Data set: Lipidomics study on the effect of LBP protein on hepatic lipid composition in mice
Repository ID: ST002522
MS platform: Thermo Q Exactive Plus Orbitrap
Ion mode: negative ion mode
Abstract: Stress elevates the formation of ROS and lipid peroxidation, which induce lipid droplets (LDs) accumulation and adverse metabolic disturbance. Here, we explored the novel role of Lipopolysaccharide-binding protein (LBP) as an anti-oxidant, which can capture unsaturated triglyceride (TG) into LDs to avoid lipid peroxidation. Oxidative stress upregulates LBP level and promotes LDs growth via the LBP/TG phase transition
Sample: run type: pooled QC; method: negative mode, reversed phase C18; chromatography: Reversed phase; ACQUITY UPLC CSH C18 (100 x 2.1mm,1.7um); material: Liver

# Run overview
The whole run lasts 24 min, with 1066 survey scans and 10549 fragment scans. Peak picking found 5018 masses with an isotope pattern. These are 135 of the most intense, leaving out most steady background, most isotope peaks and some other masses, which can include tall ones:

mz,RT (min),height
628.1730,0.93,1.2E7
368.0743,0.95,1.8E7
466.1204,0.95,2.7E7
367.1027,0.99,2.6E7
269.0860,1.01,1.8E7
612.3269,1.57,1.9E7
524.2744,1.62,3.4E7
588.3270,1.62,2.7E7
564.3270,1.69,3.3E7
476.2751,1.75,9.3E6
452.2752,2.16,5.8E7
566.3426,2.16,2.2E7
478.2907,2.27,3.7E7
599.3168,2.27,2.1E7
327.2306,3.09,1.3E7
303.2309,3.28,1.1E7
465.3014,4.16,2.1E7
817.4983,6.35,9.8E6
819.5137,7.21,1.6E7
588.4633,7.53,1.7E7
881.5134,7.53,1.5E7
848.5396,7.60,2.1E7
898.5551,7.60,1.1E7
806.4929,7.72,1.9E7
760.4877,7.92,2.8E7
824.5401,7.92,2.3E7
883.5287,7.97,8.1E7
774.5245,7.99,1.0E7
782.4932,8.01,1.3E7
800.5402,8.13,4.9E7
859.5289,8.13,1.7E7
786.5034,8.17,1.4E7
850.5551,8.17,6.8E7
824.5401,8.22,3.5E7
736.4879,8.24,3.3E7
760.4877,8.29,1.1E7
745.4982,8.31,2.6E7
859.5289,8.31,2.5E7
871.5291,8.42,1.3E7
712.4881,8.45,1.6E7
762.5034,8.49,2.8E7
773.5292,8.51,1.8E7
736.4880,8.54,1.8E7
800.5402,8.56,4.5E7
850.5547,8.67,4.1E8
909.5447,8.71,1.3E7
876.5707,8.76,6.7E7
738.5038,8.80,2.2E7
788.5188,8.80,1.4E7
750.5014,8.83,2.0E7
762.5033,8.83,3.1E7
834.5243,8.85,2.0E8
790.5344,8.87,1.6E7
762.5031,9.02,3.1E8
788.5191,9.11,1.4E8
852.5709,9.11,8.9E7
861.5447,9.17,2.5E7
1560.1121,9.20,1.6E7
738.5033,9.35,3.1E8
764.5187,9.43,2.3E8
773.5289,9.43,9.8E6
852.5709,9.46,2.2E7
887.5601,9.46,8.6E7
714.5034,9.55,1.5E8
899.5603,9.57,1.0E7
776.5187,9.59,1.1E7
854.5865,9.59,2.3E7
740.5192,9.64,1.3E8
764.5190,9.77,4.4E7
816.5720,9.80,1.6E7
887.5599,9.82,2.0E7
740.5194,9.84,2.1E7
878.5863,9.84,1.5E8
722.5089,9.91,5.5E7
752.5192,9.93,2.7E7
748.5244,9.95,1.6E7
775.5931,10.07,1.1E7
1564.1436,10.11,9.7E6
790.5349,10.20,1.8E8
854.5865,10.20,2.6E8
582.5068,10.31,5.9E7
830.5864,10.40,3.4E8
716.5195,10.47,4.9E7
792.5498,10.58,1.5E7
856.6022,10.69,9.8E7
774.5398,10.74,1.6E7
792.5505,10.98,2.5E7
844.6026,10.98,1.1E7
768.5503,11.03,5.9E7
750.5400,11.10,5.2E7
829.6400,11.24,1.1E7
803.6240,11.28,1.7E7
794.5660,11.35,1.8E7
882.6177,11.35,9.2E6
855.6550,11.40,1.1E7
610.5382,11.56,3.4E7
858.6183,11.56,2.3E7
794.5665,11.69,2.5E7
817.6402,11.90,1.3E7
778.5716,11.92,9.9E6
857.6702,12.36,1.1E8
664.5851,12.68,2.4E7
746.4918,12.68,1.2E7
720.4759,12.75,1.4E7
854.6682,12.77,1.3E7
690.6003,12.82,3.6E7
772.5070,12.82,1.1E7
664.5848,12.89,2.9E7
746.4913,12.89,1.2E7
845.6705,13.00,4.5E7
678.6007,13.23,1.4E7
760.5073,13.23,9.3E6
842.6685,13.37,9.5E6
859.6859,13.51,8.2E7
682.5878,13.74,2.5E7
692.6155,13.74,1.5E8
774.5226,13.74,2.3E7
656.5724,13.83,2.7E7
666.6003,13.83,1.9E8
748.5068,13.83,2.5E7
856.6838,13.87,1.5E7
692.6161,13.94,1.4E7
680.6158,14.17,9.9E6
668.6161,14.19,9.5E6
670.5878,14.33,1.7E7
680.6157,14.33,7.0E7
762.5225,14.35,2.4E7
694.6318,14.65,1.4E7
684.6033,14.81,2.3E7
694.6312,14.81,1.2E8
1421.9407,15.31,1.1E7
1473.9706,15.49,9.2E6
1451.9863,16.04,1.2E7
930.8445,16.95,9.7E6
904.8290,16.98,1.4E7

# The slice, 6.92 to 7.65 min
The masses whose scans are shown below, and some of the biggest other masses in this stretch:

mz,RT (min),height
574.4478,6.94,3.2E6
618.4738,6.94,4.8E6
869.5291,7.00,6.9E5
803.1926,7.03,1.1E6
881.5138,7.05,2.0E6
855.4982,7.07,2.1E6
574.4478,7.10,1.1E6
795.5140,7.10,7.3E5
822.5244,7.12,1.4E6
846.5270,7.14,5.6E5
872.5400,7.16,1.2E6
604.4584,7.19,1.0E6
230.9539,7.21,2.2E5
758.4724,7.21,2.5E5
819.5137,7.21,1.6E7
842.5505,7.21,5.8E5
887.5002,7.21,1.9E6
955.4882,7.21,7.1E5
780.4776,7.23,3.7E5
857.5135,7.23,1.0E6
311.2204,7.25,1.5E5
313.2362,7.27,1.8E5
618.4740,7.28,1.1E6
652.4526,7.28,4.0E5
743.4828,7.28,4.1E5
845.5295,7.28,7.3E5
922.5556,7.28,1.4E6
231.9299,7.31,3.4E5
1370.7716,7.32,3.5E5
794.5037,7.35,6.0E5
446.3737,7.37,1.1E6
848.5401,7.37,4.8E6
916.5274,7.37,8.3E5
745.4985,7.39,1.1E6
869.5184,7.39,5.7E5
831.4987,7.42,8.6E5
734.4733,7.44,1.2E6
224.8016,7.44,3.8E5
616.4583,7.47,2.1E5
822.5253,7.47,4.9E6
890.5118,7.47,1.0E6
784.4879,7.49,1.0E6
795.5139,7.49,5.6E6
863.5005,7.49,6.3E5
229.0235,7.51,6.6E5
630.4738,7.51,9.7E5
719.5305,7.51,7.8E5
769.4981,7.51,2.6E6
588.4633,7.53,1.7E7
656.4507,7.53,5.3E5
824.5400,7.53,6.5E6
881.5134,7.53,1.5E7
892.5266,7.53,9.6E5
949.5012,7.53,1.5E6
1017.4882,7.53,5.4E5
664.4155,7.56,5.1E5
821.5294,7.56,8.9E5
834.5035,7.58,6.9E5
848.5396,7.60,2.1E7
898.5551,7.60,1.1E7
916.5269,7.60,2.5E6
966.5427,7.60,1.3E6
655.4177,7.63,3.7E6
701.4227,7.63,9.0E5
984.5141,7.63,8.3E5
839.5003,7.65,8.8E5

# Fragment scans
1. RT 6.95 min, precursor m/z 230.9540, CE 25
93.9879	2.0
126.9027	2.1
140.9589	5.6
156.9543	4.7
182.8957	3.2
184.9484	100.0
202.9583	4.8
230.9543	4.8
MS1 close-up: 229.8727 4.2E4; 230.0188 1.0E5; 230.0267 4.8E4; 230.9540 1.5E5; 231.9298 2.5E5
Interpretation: Likely inorganic or metal-containing ion. Estimated probability 0.80.

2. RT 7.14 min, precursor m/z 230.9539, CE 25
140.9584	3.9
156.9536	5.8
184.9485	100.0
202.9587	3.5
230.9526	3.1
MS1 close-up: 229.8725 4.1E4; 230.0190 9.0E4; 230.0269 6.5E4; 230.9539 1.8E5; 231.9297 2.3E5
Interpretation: Likely inorganic or metal-containing ion. Estimated probability 0.80.

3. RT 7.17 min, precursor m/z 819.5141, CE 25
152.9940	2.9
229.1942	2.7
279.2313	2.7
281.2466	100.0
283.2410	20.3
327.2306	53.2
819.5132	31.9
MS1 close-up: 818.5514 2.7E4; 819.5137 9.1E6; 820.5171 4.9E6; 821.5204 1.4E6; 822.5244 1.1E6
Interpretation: The fragments point to phosphatidylglycerol (or its isomer BMP): PG 18:1_22:6, C46H77O10P, [M-H]-.
Fragment ions: 819.5132: C46H76O10P- precursor; 327.2306: C22H31O2-; 283.2410: C21H31-; 281.2466: C18H33O2-

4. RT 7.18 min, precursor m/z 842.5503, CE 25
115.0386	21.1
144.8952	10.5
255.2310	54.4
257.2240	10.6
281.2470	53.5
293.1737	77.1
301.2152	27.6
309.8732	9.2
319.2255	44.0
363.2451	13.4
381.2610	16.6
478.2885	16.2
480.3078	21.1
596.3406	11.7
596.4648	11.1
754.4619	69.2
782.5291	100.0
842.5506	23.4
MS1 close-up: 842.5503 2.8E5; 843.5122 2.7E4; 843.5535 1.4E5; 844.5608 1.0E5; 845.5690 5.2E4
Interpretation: Ion C45H81NO11P-, likely [M+HCOO]- of C44H80NO9P; structure open. Estimated probability 0.94. Likely class: Glycerophospholipids.
Fragment ions: 842.5506: C45H81NO11P- precursor; 782.5291: C43H77NO9P- (loss of C2H4O2); 754.4619: C40H69NO10P- (loss of C5H12O); 596.4648: C38H62NO4-; 478.2885: C27H42O7-•; 381.2610: C22H37O5-; 319.2255: C20H31O3-; 301.2152: C20H29O2-; 293.1737: C17H25O4-; 281.2470: C18H33O2-; 255.2310: C16H31O2-; 115.0386: C5H7O3-

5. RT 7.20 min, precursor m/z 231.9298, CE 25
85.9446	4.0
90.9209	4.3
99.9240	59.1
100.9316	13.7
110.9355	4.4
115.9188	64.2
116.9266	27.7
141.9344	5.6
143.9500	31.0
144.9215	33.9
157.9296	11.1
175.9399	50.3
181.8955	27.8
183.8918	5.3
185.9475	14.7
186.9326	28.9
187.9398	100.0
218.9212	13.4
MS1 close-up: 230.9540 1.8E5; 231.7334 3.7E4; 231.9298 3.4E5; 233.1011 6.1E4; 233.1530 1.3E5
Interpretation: Likely inorganic or metal-containing ion. Estimated probability 0.80.

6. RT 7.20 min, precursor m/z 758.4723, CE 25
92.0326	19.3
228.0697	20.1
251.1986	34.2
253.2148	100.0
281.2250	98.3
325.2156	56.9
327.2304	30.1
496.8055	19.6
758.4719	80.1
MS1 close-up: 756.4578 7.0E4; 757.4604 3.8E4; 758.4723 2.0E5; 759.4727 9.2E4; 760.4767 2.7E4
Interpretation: Ion C43H69NO8P-, likely [M-H]- of C43H70NO8P; structure open. Estimated probability 0.90. Likely class: Glycerophospholipids.
Fragment ions: 758.4719: C43H69NO8P- precursor; 327.2304: C22H31O2-; 325.2156: C22H29O2-; 281.2250: C21H29-; 253.2148: C16H29O2-

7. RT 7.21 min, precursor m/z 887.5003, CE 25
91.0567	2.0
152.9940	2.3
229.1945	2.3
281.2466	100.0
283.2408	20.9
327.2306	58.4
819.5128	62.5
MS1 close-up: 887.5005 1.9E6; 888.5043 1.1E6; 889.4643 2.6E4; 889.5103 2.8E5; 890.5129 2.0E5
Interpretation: Appears at about the same time as scan 3, and together they fit one molecule, C46H77O10P, as [M-H]- there and [M-H+HCOONa]- here. The ion is then C47H77NaO12P-.
Fragment ions: 819.5128: C46H76O10P- (loss of CHNaO2); 327.2306: C22H31O2-; 283.2408: C21H31-; 281.2466: C18H33O2-

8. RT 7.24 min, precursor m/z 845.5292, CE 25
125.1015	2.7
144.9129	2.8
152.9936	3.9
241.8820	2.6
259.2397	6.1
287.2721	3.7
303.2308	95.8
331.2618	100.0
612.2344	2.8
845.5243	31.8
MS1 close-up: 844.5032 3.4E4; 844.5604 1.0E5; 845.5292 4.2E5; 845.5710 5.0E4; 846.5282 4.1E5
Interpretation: The fragments point to phosphatidylglycerol (or its isomer BMP): PG 20:4_22:4, C48H79O10P, [M-H]-.
Fragment ions: 845.5243: C48H78O10P- precursor; 331.2618: C22H35O2-; 303.2308: C20H31O2-

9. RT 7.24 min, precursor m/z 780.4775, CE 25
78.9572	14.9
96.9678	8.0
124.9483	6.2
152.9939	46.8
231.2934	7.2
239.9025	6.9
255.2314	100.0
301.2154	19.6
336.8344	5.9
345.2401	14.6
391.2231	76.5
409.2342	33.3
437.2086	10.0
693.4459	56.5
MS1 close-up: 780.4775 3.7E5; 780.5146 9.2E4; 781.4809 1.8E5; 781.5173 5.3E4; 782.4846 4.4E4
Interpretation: Level 3: PS 16:0_20:5 | C42H72NO10P | [M-H]-.
Fragment ions: 693.4459: C39H66O8P- (loss of C3H5NO2); 391.2231: C19H36O6P-; 345.2401: C22H33O3-; 301.2154: C20H29O2-; 255.2314: C16H31O2-; 152.9939: C3H6O5P-

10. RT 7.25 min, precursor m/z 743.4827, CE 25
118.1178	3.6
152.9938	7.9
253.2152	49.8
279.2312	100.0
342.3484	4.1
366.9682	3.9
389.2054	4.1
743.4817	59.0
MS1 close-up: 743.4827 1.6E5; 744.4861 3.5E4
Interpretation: The fragments point to phosphatidylglycerol (or its isomer BMP): PG 16:1_18:2, C40H73O10P, [M-H]-.
Fragment ions: 743.4817: C40H72O10P- precursor; 279.2312: C18H31O2-; 253.2152: C16H29O2-; 152.9938: C3H6O5P-

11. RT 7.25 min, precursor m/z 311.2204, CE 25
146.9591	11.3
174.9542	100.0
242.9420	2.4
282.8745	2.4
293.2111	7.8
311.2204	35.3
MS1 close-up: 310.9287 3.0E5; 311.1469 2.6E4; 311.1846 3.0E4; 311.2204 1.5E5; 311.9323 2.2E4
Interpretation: Best ion formula, uncertain: C18H31O4-. Much of the strong signal is not assigned to this ion. The spectrum may be mixed.

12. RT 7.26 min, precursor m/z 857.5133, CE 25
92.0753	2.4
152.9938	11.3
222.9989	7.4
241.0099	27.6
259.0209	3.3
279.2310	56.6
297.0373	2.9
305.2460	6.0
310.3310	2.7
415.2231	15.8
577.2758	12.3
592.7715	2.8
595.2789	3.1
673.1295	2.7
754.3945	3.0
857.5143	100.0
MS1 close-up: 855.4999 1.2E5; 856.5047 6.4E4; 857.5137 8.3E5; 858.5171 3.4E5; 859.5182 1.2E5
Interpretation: [M-H]- of PI 18:2_18:2, C45H79O13P (rule-based lipid annotation). Chain lengths come from the fragments; sn-positions and double-bond positions are open.
Fragment ions: 857.5143: C45H78O13P- precursor; 415.2231: C21H36O6P-; 305.2460: C20H33O2-; 297.0373: C16H9O6-; 279.2310: C18H31O2-; 259.0209: C6H12O9P-; 241.0099: C6H10O8P-; 222.9989: C6H8O7P-; 152.9938: C3H6O5P-

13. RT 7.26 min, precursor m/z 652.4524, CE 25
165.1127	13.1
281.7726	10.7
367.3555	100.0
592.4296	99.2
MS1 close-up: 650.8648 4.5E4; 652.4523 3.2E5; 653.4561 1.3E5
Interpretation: Ion formula C33H67NO9P-; adduct and structure open. Estimated probability 0.99.
Fragment ions: 592.4296: C31H63NO7P- (loss of C2H4O2); 367.3555: C24H47O2-; 165.1127: C7H17O4-

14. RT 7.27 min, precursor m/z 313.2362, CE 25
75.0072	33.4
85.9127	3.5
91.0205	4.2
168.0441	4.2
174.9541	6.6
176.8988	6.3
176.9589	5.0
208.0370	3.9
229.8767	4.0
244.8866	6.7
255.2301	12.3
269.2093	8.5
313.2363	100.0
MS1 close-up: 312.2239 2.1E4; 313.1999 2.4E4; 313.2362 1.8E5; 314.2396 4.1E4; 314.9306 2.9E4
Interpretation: Best ion formula, uncertain: C18H33O4-.

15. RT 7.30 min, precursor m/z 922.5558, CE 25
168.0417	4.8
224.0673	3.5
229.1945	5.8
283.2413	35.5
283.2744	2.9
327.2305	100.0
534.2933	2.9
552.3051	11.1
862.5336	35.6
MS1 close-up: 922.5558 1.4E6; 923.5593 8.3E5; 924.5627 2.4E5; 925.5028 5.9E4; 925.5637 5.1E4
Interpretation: PC 22:6_22:6, C52H80NO8P, [M+HCOO]-; phosphatidylcholine by its class-specific fragments.
Fragment ions: 862.5336: C51H77NO8P- (loss of C2H4O2); 552.3051: C29H47NO7P-; 327.2305: C22H31O2-; 283.2413: C21H31-; 229.1945: C17H25-; 168.0417: C4H11NO4P-

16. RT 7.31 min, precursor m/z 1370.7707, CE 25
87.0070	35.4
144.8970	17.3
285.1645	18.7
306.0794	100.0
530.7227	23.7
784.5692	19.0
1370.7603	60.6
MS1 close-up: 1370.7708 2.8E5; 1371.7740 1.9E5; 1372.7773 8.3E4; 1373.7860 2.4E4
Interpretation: Ion formula C65H116N3O27-; adduct and structure open. This scan alone may not settle the call.

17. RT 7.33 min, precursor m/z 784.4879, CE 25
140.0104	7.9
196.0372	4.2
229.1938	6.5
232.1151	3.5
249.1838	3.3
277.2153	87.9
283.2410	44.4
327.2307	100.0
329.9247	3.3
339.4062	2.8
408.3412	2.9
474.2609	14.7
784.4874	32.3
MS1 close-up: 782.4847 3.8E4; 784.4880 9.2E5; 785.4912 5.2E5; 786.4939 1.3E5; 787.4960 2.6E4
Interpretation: Fragments are those of a phosphatidylethanolamine. Mass fits PE 18:3_22:6, C45H72NO8P, as [M-H]-.
Fragment ions: 784.4874: C45H71NO8P- precursor; 474.2609: C30H36NO4-; 327.2307: C22H31O2-; 283.2410: C21H31-; 277.2153: C18H29O2-; 229.1938: C17H25-; 196.0372: C5H11NO5P-; 140.0104: C2H7NO4P-

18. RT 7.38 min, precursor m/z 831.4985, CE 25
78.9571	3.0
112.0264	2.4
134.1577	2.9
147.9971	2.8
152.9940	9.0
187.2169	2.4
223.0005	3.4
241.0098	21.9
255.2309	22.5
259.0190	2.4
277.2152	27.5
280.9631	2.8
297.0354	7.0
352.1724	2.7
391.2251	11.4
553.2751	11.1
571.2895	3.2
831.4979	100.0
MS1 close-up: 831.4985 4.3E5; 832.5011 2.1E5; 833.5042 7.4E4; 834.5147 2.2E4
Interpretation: Fragments are those of a phosphatidylinositol. Mass fits PI 16:0_18:3, C43H77O13P, as [M-H]-. Double-bond positions are not determined.
Fragment ions: 831.4979: C43H76O13P- precursor; 553.2751: C25H46O11P-; 391.2251: C26H31O3-; 297.0354: C9H14O9P-; 277.2152: C18H29O2-; 255.2309: C16H31O2-; 241.0098: C6H10O8P-; 223.0005: C6H8O7P-; 152.9940: C3H6O5P-

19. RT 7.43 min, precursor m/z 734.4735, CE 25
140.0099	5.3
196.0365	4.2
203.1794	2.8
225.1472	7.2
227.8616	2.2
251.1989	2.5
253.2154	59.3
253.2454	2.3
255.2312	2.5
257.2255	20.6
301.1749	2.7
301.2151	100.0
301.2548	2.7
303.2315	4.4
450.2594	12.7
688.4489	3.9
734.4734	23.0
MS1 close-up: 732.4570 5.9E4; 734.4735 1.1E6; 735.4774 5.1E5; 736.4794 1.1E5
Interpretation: Lipid: PE 16:1_20:5 (C41H70NO8P, [M-H]-).
Fragment ions: 734.4734: C41H69NO8P- precursor; 450.2594: C21H41NO7P-; 303.2315: C20H31O2-; 301.2151: C20H29O2-; 257.2255: C19H29-; 253.2154: C16H29O2-; 225.1472: C13H21O3-; 196.0365: C5H11NO5P-; 140.0099: C2H7NO4P-

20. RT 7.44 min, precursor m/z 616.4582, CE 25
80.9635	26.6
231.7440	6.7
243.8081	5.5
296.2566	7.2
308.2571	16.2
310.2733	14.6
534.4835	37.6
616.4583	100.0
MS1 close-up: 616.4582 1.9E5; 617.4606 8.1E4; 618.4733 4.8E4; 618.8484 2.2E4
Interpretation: Ion formula C34H66NO6S-; adduct and structure open. Estimated probability 0.98. Likely class: Fatty Acyls.
Fragment ions: 616.4583: C34H66NO6S- precursor; 534.4835: C34H64NO3- (loss of H2O3S); 310.2733: C19H36NO2-; 308.2571: C19H34NO2-; 296.2566: C18H34NO2-

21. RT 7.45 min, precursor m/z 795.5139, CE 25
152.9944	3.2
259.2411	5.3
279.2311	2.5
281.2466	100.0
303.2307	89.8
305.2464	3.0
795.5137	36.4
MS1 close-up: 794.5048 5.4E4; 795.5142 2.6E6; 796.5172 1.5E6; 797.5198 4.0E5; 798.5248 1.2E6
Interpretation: phosphatidylglycerol (or its isomer BMP); PG 18:1_20:4; C44H77O10P; [M-H]-.
Fragment ions: 795.5137: C44H76O10P- precursor; 303.2307: C20H31O2-; 281.2466: C18H33O2-; 259.2411: C19H31-

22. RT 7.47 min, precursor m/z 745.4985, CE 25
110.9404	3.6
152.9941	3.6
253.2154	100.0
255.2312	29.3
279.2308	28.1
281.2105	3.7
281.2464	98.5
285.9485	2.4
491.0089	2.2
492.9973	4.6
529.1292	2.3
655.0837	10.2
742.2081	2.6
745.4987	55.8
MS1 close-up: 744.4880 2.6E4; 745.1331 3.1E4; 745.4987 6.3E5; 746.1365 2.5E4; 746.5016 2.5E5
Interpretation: phosphatidylglycerol (or its isomer BMP); PG 16:1_18:1; C40H75O10P; [M-H]-.
Fragment ions: 745.4987: C40H74O10P- precursor; 281.2464: C18H33O2-; 279.2308: C18H31O2-; 255.2312: C16H31O2-; 253.2154: C16H29O2-

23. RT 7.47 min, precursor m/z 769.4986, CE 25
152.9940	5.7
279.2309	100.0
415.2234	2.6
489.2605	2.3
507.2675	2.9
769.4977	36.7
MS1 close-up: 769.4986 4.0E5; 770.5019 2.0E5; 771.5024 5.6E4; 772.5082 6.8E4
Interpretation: Level 3: PG 18:2_18:2 | C42H75O10P | [M-H]-.
Fragment ions: 769.4977: C42H74O10P- precursor; 279.2309: C18H31O2-; 152.9940: C3H6O5P-

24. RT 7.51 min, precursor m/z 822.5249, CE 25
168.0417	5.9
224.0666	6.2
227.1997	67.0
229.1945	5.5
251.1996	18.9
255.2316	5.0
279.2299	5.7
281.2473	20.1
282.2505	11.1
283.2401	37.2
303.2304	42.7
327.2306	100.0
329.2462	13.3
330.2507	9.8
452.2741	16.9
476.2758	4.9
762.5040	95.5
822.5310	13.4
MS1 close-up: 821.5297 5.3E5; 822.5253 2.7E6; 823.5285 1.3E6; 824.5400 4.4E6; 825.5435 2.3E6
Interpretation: [M+HCOO]- of PC 14:0_22:6, C44H76NO8P (rule-based lipid annotation).
Fragment ions: 822.5310: C45H77NO10P- precursor; 762.5040: C43H73NO8P- (loss of C2H4O2); 476.2758: C23H43NO7P-; 452.2741: C21H43NO7P-; 329.2462: C22H33O2-; 327.2306: C22H31O2-; 303.2304: C20H31O2-; 283.2401: C21H31-; 281.2473: C18H33O2-; 279.2299: C18H31O2-; 255.2316: C16H31O2-; 251.1996: C16H27O2-; 229.1945: C17H25-; 227.1997: C14H27O2-; 168.0417: C4H11NO4P-

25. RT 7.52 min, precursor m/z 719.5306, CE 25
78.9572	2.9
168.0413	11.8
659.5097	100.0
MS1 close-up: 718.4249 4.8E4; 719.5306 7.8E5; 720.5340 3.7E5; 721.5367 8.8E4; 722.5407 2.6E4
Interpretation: Fragments are those of a sphingomyelin. Mass fits SM 32:1;O2, C37H75N2O6P, as [M+HCOO]-.
Fragment ions: 659.5097: C36H72N2O6P- (loss of C2H4O2); 168.0413: C4H11NO4P-

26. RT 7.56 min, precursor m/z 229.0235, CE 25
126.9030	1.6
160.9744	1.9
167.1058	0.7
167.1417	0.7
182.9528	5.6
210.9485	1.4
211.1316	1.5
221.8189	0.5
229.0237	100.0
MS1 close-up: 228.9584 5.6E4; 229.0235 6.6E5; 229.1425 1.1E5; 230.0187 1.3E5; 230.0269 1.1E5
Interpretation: Likely inorganic or metal-containing ion. Estimated probability 0.80.

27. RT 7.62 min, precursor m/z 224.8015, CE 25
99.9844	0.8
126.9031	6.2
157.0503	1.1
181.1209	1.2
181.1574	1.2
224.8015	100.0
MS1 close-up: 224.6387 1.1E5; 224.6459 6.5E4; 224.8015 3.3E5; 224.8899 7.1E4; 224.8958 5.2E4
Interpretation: Likely inorganic or metal-containing ion. This scan alone may not settle the call. Estimated probability 0.78. The spectrum may be mixed.

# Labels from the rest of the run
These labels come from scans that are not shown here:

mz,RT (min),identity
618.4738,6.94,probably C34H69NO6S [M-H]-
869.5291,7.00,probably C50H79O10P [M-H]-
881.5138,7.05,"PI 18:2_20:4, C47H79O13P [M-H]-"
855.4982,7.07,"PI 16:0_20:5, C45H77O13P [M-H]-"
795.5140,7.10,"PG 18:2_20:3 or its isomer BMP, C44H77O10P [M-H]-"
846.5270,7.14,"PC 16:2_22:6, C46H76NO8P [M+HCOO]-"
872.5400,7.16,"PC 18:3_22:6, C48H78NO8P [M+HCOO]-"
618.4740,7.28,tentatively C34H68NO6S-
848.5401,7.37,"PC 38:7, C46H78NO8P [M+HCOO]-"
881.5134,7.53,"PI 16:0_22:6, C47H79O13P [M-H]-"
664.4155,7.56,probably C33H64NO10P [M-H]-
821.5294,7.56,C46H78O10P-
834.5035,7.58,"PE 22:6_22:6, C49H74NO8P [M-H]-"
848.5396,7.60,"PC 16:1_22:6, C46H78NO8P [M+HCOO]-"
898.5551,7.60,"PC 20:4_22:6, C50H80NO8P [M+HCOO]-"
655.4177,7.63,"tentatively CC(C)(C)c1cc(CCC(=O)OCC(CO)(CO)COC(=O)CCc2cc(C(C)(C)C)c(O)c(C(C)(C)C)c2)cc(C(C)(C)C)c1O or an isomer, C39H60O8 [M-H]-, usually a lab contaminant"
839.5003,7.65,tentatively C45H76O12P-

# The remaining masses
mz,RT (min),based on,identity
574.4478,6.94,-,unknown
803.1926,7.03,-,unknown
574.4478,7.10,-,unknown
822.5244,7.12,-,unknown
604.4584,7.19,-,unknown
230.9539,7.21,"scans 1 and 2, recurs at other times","probably an inorganic or metal-containing ion (perhaps background, or a peak's tail)"
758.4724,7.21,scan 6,probably C43H70NO8P [M-H]-
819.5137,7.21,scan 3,"PG 18:1_22:6 or its isomer BMP, C46H77O10P [M-H]-"
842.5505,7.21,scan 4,probably C44H80NO9P [M+HCOO]-
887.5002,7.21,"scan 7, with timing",probably [M-H+HCOONa]- of the molecule that gives 819.5137 (PG 18:1_22:6 or its isomer BMP)
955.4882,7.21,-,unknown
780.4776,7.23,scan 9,"PS 16:0_20:5, C42H72NO10P [M-H]-"
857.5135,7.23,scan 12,"PI 18:2_18:2, C45H79O13P [M-H]-"
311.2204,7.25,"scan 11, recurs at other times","tentatively C18H31O4- (the spectrum may be mixed) (perhaps background, or a peak's tail)"
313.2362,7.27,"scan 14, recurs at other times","tentatively C18H33O4- (perhaps background, or a peak's tail)"
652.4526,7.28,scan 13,C33H67NO9P-
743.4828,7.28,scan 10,"PG 16:1_18:2 or its isomer BMP, C40H73O10P [M-H]-"
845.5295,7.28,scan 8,"PG 20:4_22:4 or its isomer BMP, C48H79O10P [M-H]-"
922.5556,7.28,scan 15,"PC 22:6_22:6, C52H80NO8P [M+HCOO]-"
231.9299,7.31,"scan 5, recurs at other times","probably an inorganic or metal-containing ion (perhaps background, or a peak's tail)"
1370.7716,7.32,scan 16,probably C65H116N3O27-
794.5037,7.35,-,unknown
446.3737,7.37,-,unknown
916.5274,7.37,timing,probably [M+HCOO+HCOONa]- of the molecule that gives 848.5401 (PC 38:7)
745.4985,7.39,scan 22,"PG 16:1_18:1 or its isomer BMP, C40H75O10P [M-H]-"
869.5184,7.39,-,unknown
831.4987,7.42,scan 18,"PI 16:0_18:3, C43H77O13P [M-H]-"
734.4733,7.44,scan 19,"PE 16:1_20:5, C41H70NO8P [M-H]-"
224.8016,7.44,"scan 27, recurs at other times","probably an inorganic or metal-containing ion (perhaps background, or a peak's tail)"
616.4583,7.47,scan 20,C34H66NO6S-
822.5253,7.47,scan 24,"PC 14:0_22:6, C44H76NO8P [M+HCOO]-"
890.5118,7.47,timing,probably [M+HCOO+HCOONa]- of the molecule that gives 822.5253 (PC 14:0_22:6)
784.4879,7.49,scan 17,"PE 18:3_22:6, C45H72NO8P [M-H]-"
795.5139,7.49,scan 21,"PG 18:1_20:4 or its isomer BMP, C44H77O10P [M-H]-"
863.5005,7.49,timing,probably [M-H+HCOONa]- of the molecule that gives 795.5139 (PG 18:1_20:4 or its isomer BMP)
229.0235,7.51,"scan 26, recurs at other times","probably an inorganic or metal-containing ion (perhaps background, or a peak's tail)"
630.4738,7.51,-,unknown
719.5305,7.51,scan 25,"SM 32:1;O2, C37H75N2O6P [M+HCOO]-"
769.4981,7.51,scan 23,"PG 18:2_18:2 or its isomer BMP, C42H75O10P [M-H]-"
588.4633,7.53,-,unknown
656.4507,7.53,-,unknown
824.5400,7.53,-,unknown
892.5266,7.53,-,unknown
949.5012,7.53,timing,probably [M-H+HCOONa]- of the molecule that gives 881.5134 (PI 16:0_22:6)
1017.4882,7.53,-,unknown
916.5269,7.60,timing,probably [M+HCOO+HCOONa]- of the molecule that gives 848.5396 (PC 16:1_22:6)
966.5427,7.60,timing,probably [M+HCOO+HCOONa]- of the molecule that gives 898.5551 (PC 20:4_22:6)
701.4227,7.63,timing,"probably [M+HCOO]- of the molecule that gives 655.4177 (C39H60O8), usually a lab contaminant"
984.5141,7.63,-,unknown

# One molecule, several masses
- At 7.21 min, 2 masses probably come from one molecule, PG 18:1_22:6 or its isomer BMP (C46H77O10P): 819.5137 [M-H]- and 887.5002 [M-H+HCOONa]-.
- At 7.37 min, 2 masses probably come from one molecule, PC 38:7 (C46H78NO8P): 848.5401 [M+HCOO]- and 916.5274 [M+HCOO+HCOONa]-.
- At 7.47 min, 2 masses probably come from one molecule, PC 14:0_22:6 (C44H76NO8P): 822.5253 [M+HCOO]- and 890.5118 [M+HCOO+HCOONa]-.
- At 7.49 min, 2 masses probably come from one molecule, PG 18:1_20:4 or its isomer BMP (C44H77O10P): 795.5139 [M-H]- and 863.5005 [M-H+HCOONa]-.
- At 7.53 min, 2 masses probably come from one molecule, PI 16:0_22:6 (C47H79O13P): 881.5134 [M-H]- and 949.5012 [M-H+HCOONa]-.
- At 7.60 min, 2 masses probably come from one molecule, PC 16:1_22:6 (C46H78NO8P): 848.5396 [M+HCOO]- and 916.5269 [M+HCOO+HCOONa]-.
- At 7.60 min, 2 masses probably come from one molecule, PC 20:4_22:6 (C50H80NO8P): 898.5551 [M+HCOO]- and 966.5427 [M+HCOO+HCOONa]-.
- At 7.63 min, 2 masses probably come from one molecule, tentatively CC(C)(C)c1cc(CCC(=O)OCC(CO)(CO)COC(=O)CCc2cc(C(C)(C)C)c(O)c(C(C)(C)C)c2)cc(C(C)(C)C)c1O or an isomer (C39H60O8), usually a lab contaminant: 655.4177 [M-H]- and 701.4227 [M+HCOO]-.